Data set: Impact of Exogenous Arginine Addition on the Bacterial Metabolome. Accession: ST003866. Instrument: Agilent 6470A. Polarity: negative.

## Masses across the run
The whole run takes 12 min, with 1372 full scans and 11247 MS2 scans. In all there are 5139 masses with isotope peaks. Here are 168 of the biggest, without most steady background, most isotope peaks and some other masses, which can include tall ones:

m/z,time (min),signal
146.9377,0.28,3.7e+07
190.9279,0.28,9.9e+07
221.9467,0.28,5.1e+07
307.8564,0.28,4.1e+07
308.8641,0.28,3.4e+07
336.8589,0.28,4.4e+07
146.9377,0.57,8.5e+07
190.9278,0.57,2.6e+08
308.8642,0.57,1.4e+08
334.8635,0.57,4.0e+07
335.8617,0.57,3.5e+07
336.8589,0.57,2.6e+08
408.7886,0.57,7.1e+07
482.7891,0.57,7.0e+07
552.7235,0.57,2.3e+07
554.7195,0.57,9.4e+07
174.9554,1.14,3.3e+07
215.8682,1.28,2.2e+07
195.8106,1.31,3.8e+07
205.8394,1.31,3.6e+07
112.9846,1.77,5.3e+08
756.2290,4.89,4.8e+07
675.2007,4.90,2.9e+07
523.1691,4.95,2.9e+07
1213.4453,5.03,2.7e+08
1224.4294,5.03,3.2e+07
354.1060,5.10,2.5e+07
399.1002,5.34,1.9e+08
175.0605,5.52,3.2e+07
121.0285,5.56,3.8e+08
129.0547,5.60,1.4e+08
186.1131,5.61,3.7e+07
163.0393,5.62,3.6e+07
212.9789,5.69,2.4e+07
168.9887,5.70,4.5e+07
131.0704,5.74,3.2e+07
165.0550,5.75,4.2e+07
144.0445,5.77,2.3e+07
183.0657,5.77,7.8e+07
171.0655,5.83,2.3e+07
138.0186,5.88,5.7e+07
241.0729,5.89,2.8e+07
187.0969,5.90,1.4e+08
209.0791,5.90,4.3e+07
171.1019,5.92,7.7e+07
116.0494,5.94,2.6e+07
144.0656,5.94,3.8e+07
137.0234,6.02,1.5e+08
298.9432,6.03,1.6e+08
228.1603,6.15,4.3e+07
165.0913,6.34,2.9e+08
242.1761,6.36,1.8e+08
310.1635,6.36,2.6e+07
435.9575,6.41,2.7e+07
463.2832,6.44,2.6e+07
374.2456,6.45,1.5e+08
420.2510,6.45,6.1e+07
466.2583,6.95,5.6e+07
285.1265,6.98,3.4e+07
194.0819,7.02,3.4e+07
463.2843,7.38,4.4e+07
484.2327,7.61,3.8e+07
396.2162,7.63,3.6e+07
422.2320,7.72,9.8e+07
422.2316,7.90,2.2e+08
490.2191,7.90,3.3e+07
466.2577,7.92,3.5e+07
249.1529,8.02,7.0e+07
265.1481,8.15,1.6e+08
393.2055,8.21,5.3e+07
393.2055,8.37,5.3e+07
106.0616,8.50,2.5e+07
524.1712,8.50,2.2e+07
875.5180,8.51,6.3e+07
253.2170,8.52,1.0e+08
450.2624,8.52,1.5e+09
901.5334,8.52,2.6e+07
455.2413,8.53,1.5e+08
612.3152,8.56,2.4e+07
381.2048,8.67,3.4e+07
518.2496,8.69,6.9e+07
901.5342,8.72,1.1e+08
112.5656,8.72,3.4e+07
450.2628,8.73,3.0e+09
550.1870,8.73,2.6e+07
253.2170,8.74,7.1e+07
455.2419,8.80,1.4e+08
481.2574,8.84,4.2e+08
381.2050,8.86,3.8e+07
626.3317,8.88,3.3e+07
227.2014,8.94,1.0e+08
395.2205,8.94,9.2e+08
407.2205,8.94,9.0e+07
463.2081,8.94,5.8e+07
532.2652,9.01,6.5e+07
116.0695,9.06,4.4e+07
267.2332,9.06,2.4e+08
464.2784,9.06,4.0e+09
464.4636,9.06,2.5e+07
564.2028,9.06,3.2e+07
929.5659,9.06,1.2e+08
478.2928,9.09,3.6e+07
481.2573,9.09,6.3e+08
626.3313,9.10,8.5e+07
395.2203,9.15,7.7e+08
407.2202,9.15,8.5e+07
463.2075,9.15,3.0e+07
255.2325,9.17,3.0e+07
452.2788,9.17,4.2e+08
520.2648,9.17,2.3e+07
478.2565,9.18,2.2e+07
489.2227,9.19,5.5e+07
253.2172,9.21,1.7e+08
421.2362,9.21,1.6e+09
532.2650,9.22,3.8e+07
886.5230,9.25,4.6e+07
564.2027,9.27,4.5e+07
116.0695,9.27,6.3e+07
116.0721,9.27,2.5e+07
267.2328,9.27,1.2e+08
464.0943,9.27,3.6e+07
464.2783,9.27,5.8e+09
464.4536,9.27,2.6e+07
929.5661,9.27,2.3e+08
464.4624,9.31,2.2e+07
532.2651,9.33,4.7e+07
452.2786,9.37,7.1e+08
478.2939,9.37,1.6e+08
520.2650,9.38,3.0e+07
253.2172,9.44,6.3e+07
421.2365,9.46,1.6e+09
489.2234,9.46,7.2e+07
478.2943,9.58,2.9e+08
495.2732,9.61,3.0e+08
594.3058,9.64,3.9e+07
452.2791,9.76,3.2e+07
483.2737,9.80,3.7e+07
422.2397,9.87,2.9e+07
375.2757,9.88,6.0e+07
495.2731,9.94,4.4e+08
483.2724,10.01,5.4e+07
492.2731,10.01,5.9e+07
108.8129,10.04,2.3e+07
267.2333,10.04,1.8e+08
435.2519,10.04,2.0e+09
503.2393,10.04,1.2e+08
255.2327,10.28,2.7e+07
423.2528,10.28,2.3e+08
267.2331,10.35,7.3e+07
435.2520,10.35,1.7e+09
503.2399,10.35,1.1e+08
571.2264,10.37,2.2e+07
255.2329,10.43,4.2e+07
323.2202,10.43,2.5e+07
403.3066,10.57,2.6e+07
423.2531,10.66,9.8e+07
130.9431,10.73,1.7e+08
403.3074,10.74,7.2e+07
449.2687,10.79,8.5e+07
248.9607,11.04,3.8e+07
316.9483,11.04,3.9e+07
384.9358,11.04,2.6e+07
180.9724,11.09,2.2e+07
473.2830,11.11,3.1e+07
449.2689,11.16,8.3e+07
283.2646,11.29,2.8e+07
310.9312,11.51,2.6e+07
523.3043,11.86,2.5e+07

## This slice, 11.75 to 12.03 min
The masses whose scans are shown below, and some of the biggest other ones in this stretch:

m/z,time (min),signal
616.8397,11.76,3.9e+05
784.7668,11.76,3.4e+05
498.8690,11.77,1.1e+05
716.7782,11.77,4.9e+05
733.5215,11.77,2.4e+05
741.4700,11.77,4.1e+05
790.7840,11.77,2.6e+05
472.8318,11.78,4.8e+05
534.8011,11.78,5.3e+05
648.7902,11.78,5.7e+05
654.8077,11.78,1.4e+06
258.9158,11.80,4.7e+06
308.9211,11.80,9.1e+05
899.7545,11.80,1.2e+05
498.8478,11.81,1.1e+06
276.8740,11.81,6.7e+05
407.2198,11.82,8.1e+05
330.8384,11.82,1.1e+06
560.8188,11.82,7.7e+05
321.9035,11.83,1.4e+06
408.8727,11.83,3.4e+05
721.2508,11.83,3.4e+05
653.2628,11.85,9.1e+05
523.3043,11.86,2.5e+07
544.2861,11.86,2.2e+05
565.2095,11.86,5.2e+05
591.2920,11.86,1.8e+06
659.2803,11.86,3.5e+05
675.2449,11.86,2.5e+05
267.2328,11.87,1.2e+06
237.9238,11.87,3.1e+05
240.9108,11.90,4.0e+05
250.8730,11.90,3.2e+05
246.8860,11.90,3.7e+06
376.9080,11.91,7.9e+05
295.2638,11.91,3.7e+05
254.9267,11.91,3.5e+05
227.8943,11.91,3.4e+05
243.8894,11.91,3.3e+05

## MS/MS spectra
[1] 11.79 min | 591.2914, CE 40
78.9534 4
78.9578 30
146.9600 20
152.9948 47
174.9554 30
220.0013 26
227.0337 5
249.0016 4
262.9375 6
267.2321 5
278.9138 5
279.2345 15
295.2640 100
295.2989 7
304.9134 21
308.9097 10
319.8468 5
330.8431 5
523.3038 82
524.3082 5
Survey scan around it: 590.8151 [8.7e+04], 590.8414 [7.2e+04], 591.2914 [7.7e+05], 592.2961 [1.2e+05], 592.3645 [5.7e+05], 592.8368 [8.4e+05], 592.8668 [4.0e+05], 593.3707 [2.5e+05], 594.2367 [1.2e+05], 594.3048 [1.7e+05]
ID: A weak lead: LPG 19:1, C25H49O9P, [M-H+HCOONa]-. Another ion of the same compound would help confirm this.
Fragment ions:
  78.9578: O3P-
  227.0337: C13H7O4-
  267.2321: C17H31O2-
  295.2640: C19H35O2-
  295.2989: C20H39O-

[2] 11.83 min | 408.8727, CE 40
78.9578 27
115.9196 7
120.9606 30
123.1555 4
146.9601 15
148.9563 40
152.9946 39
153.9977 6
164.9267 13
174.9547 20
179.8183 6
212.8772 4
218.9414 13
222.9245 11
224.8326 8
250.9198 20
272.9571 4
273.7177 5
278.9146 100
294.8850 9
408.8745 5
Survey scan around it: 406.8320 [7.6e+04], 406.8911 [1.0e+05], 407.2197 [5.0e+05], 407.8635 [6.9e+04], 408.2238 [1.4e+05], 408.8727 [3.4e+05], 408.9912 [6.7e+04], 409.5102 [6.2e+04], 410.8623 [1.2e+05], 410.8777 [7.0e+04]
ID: Reads as inorganic or metal-containing ion.

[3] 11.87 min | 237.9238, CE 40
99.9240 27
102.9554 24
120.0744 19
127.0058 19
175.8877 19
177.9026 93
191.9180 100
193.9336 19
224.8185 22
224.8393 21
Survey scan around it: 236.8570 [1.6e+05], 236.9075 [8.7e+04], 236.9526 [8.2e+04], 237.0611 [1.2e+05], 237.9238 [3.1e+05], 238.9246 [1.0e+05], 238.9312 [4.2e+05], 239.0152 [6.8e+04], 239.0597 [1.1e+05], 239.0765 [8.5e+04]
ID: Reads as inorganic or metal-containing ion.

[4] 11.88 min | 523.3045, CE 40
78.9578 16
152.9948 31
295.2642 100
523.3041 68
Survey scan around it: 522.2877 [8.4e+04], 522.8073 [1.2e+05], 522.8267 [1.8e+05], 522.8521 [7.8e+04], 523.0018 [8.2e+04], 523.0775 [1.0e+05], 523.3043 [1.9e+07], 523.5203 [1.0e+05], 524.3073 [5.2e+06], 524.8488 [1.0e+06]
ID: Elutes with scan 1, and the two masses fit one molecule, C25H49O9P, as [M-H+HCOONa]- there and [M-H]- here. Lipid: LPG 19:1 (C25H49O9P, [M-H]-).
Fragment ions:
  78.9578: O3P-
  152.9948: C3H6O5P-
  523.3041: precursor

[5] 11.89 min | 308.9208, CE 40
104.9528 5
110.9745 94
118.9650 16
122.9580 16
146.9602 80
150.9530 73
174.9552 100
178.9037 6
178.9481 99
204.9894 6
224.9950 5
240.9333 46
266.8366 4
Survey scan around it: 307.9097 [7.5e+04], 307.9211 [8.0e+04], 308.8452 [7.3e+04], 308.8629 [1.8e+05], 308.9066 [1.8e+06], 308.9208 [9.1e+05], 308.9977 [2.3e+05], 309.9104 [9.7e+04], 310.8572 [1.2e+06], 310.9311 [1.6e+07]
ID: Reads as inorganic or metal-containing ion. The spectrum may be mixed.

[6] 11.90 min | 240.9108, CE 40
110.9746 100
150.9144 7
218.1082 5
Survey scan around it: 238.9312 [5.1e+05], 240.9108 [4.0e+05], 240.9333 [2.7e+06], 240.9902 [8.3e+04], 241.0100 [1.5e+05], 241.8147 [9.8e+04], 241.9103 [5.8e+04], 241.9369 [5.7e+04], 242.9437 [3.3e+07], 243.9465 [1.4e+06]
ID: Reads as inorganic or metal-containing ion. The spectrum may be mixed.

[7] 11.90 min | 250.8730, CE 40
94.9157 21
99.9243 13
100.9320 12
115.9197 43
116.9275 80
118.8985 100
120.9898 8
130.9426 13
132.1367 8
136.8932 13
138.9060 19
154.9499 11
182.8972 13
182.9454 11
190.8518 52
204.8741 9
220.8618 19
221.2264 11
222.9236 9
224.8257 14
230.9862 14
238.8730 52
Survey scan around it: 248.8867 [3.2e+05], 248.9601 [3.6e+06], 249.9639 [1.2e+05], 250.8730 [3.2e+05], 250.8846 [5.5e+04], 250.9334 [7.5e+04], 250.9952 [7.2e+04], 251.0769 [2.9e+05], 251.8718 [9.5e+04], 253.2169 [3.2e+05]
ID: Reads as inorganic or metal-containing ion. The spectrum may be mixed.

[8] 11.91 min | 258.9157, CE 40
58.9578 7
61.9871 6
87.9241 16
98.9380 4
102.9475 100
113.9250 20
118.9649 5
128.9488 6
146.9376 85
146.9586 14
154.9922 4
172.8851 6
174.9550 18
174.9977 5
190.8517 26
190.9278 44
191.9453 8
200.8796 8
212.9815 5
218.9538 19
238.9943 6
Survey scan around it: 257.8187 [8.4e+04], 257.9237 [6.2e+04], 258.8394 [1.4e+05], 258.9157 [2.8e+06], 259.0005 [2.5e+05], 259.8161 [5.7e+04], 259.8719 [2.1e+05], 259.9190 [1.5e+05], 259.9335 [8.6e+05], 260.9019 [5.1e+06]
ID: Reads as inorganic or metal-containing ion.

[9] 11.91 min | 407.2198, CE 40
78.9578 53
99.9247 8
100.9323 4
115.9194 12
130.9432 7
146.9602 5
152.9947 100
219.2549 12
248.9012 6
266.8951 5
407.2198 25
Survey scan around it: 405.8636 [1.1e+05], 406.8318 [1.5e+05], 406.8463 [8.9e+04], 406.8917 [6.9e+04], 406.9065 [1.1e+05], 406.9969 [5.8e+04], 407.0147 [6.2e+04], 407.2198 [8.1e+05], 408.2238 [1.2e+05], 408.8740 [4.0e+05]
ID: A weak lead: LPA 16:1, C19H37O7P, [M-H]-.
Fragment ions:
  78.9578: O3P-
  152.9947: C3H6O5P-
  407.2198: precursor

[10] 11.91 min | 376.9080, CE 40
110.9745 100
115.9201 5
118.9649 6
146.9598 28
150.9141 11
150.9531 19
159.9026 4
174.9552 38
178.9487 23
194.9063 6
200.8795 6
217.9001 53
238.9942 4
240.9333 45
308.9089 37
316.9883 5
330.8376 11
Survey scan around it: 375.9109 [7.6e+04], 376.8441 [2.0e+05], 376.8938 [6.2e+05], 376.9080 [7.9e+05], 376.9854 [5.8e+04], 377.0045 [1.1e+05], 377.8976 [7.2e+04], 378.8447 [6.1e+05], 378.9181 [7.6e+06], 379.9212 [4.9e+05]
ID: Reads as inorganic or metal-containing ion. The spectrum may be mixed.

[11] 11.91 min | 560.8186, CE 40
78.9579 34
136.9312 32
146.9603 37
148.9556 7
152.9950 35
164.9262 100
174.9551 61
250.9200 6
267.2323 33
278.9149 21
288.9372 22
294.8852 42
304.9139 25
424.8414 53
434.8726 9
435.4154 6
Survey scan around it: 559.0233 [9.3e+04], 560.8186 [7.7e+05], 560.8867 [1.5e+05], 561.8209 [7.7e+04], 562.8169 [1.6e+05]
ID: Reads as inorganic or metal-containing ion.

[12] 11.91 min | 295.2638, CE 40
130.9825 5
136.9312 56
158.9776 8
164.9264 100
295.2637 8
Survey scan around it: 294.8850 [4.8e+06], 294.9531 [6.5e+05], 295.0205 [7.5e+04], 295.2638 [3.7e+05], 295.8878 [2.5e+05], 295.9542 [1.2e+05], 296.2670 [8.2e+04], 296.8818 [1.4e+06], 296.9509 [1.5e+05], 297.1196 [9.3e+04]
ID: Composition C19H35O2-; not identified further. Much of the strong signal is not assigned to this ion. The spectrum may be mixed.

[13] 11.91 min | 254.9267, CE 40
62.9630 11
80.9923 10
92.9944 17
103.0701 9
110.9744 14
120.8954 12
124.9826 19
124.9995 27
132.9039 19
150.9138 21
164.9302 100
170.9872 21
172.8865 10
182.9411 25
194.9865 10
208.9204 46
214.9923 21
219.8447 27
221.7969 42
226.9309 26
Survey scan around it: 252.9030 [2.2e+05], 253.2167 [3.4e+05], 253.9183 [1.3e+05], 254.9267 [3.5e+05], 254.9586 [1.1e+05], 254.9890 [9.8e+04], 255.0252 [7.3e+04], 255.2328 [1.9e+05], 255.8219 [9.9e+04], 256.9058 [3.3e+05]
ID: Reads as inorganic or metal-containing ion. The spectrum may be mixed.

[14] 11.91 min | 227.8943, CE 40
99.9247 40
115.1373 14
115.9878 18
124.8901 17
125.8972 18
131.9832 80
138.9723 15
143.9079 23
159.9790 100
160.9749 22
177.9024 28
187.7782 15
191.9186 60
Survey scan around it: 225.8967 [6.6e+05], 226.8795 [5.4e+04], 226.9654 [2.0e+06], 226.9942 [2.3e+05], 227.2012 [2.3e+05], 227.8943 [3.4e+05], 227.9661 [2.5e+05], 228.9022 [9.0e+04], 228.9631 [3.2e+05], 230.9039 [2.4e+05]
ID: Reads as inorganic or metal-containing ion. The spectrum may be mixed.

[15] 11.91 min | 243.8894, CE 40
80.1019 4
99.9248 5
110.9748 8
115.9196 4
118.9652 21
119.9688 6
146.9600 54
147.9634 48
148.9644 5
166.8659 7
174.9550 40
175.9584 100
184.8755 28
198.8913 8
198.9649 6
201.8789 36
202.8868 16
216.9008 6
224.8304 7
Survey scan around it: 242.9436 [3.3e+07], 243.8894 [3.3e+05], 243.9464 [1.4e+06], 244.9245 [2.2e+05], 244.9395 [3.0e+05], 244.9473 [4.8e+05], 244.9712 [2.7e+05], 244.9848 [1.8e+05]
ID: Reads as inorganic or metal-containing ion. The spectrum may be mixed.

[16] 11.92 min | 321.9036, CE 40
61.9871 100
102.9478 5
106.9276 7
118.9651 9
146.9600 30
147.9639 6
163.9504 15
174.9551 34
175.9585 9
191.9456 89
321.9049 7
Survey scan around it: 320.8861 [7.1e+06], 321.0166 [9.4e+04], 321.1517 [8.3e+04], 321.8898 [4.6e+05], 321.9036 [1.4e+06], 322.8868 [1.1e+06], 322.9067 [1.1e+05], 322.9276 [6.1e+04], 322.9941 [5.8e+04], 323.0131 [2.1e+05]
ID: Reads as inorganic or metal-containing ion.

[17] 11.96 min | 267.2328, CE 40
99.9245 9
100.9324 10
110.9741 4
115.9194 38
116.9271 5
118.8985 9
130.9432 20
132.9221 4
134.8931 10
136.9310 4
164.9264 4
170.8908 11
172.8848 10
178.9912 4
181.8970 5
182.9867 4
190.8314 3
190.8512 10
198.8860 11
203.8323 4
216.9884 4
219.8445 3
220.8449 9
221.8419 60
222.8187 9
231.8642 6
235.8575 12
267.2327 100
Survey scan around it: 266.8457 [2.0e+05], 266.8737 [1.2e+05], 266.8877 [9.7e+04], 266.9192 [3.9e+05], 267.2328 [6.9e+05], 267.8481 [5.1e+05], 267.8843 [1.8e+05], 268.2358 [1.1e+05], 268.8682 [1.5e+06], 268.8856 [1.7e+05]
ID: Best ion formula, uncertain: C17H31O2-. Much of the strong signal is not assigned to this ion. The spectrum may be mixed.

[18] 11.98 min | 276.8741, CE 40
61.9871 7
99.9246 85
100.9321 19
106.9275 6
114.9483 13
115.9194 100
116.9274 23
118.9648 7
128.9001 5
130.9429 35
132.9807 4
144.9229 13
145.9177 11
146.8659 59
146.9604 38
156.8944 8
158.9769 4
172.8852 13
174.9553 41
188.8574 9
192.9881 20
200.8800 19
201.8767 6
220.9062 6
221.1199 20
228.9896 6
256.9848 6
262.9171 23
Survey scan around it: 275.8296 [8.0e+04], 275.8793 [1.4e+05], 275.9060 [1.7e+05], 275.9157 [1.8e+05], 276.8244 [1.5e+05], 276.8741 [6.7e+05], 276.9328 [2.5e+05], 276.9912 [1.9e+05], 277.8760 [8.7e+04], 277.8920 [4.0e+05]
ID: Reads as inorganic or metal-containing ion.

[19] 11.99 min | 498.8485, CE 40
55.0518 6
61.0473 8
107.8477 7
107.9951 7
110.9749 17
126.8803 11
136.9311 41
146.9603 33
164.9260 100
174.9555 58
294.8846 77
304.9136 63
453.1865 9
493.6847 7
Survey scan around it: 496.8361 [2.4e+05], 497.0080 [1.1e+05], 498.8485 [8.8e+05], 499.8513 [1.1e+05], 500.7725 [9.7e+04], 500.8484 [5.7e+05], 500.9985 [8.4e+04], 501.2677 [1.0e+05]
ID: Reads as inorganic or metal-containing ion.

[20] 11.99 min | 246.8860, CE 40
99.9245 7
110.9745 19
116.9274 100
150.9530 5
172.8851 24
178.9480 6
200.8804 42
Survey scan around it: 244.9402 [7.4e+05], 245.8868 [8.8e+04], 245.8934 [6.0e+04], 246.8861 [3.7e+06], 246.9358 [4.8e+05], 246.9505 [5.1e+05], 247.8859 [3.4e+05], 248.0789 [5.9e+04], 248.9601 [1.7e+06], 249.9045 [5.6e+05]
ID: Reads as inorganic or metal-containing ion.

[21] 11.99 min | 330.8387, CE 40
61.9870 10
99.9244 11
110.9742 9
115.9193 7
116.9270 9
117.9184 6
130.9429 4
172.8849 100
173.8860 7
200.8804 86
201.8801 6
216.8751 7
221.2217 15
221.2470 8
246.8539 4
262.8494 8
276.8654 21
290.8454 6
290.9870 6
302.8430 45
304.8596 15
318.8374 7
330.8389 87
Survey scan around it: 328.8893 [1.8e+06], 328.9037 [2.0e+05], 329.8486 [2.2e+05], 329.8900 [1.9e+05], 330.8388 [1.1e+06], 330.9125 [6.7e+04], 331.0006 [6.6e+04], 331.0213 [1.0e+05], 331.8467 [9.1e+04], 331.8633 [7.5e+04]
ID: Reads as inorganic or metal-containing ion.

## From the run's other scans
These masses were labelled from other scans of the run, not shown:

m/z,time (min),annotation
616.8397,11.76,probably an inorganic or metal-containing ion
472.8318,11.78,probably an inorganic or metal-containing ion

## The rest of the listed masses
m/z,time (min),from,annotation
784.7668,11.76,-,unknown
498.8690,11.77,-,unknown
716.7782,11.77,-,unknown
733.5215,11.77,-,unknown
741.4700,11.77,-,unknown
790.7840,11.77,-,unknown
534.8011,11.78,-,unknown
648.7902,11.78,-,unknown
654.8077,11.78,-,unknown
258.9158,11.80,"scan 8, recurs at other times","probably an inorganic or metal-containing ion (perhaps background, or a peak's tail)"
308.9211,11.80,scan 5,probably an inorganic or metal-containing ion
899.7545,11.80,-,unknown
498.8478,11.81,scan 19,probably an inorganic or metal-containing ion
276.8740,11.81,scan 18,probably an inorganic or metal-containing ion
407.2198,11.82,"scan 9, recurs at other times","tentatively LPA 16:1, C19H37O7P [M-H]- (perhaps background, or a peak's tail)"
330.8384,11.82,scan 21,probably an inorganic or metal-containing ion
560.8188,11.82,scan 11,probably an inorganic or metal-containing ion
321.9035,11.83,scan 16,probably an inorganic or metal-containing ion
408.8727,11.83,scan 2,probably an inorganic or metal-containing ion
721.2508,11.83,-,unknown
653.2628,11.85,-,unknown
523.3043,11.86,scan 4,"LPG 19:1, C25H49O9P [M-H]-"
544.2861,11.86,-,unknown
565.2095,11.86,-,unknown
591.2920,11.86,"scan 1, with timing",probably [M-H+HCOONa]- of the molecule that gives 523.3043 (LPG 19:1)
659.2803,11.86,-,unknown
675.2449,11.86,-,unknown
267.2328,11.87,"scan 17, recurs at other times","tentatively C17H31O2- (the spectrum may be mixed) (perhaps background, or a peak's tail)"
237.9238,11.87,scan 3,probably an inorganic or metal-containing ion
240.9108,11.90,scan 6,probably an inorganic or metal-containing ion
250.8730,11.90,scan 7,probably an inorganic or metal-containing ion
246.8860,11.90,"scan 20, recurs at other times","probably an inorganic or metal-containing ion (perhaps background, or a peak's tail)"
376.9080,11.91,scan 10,probably an inorganic or metal-containing ion
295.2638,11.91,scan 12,probably C19H35O2- (the spectrum may be mixed)
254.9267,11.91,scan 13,probably an inorganic or metal-containing ion
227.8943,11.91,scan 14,probably an inorganic or metal-containing ion
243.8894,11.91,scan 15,probably an inorganic or metal-containing ion

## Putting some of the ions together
- At 11.86 min, 2 masses probably come from one molecule, LPG 19:1 (C25H49O9P): 523.3043 [M-H]- and 591.2920 [M-H+HCOONa]-.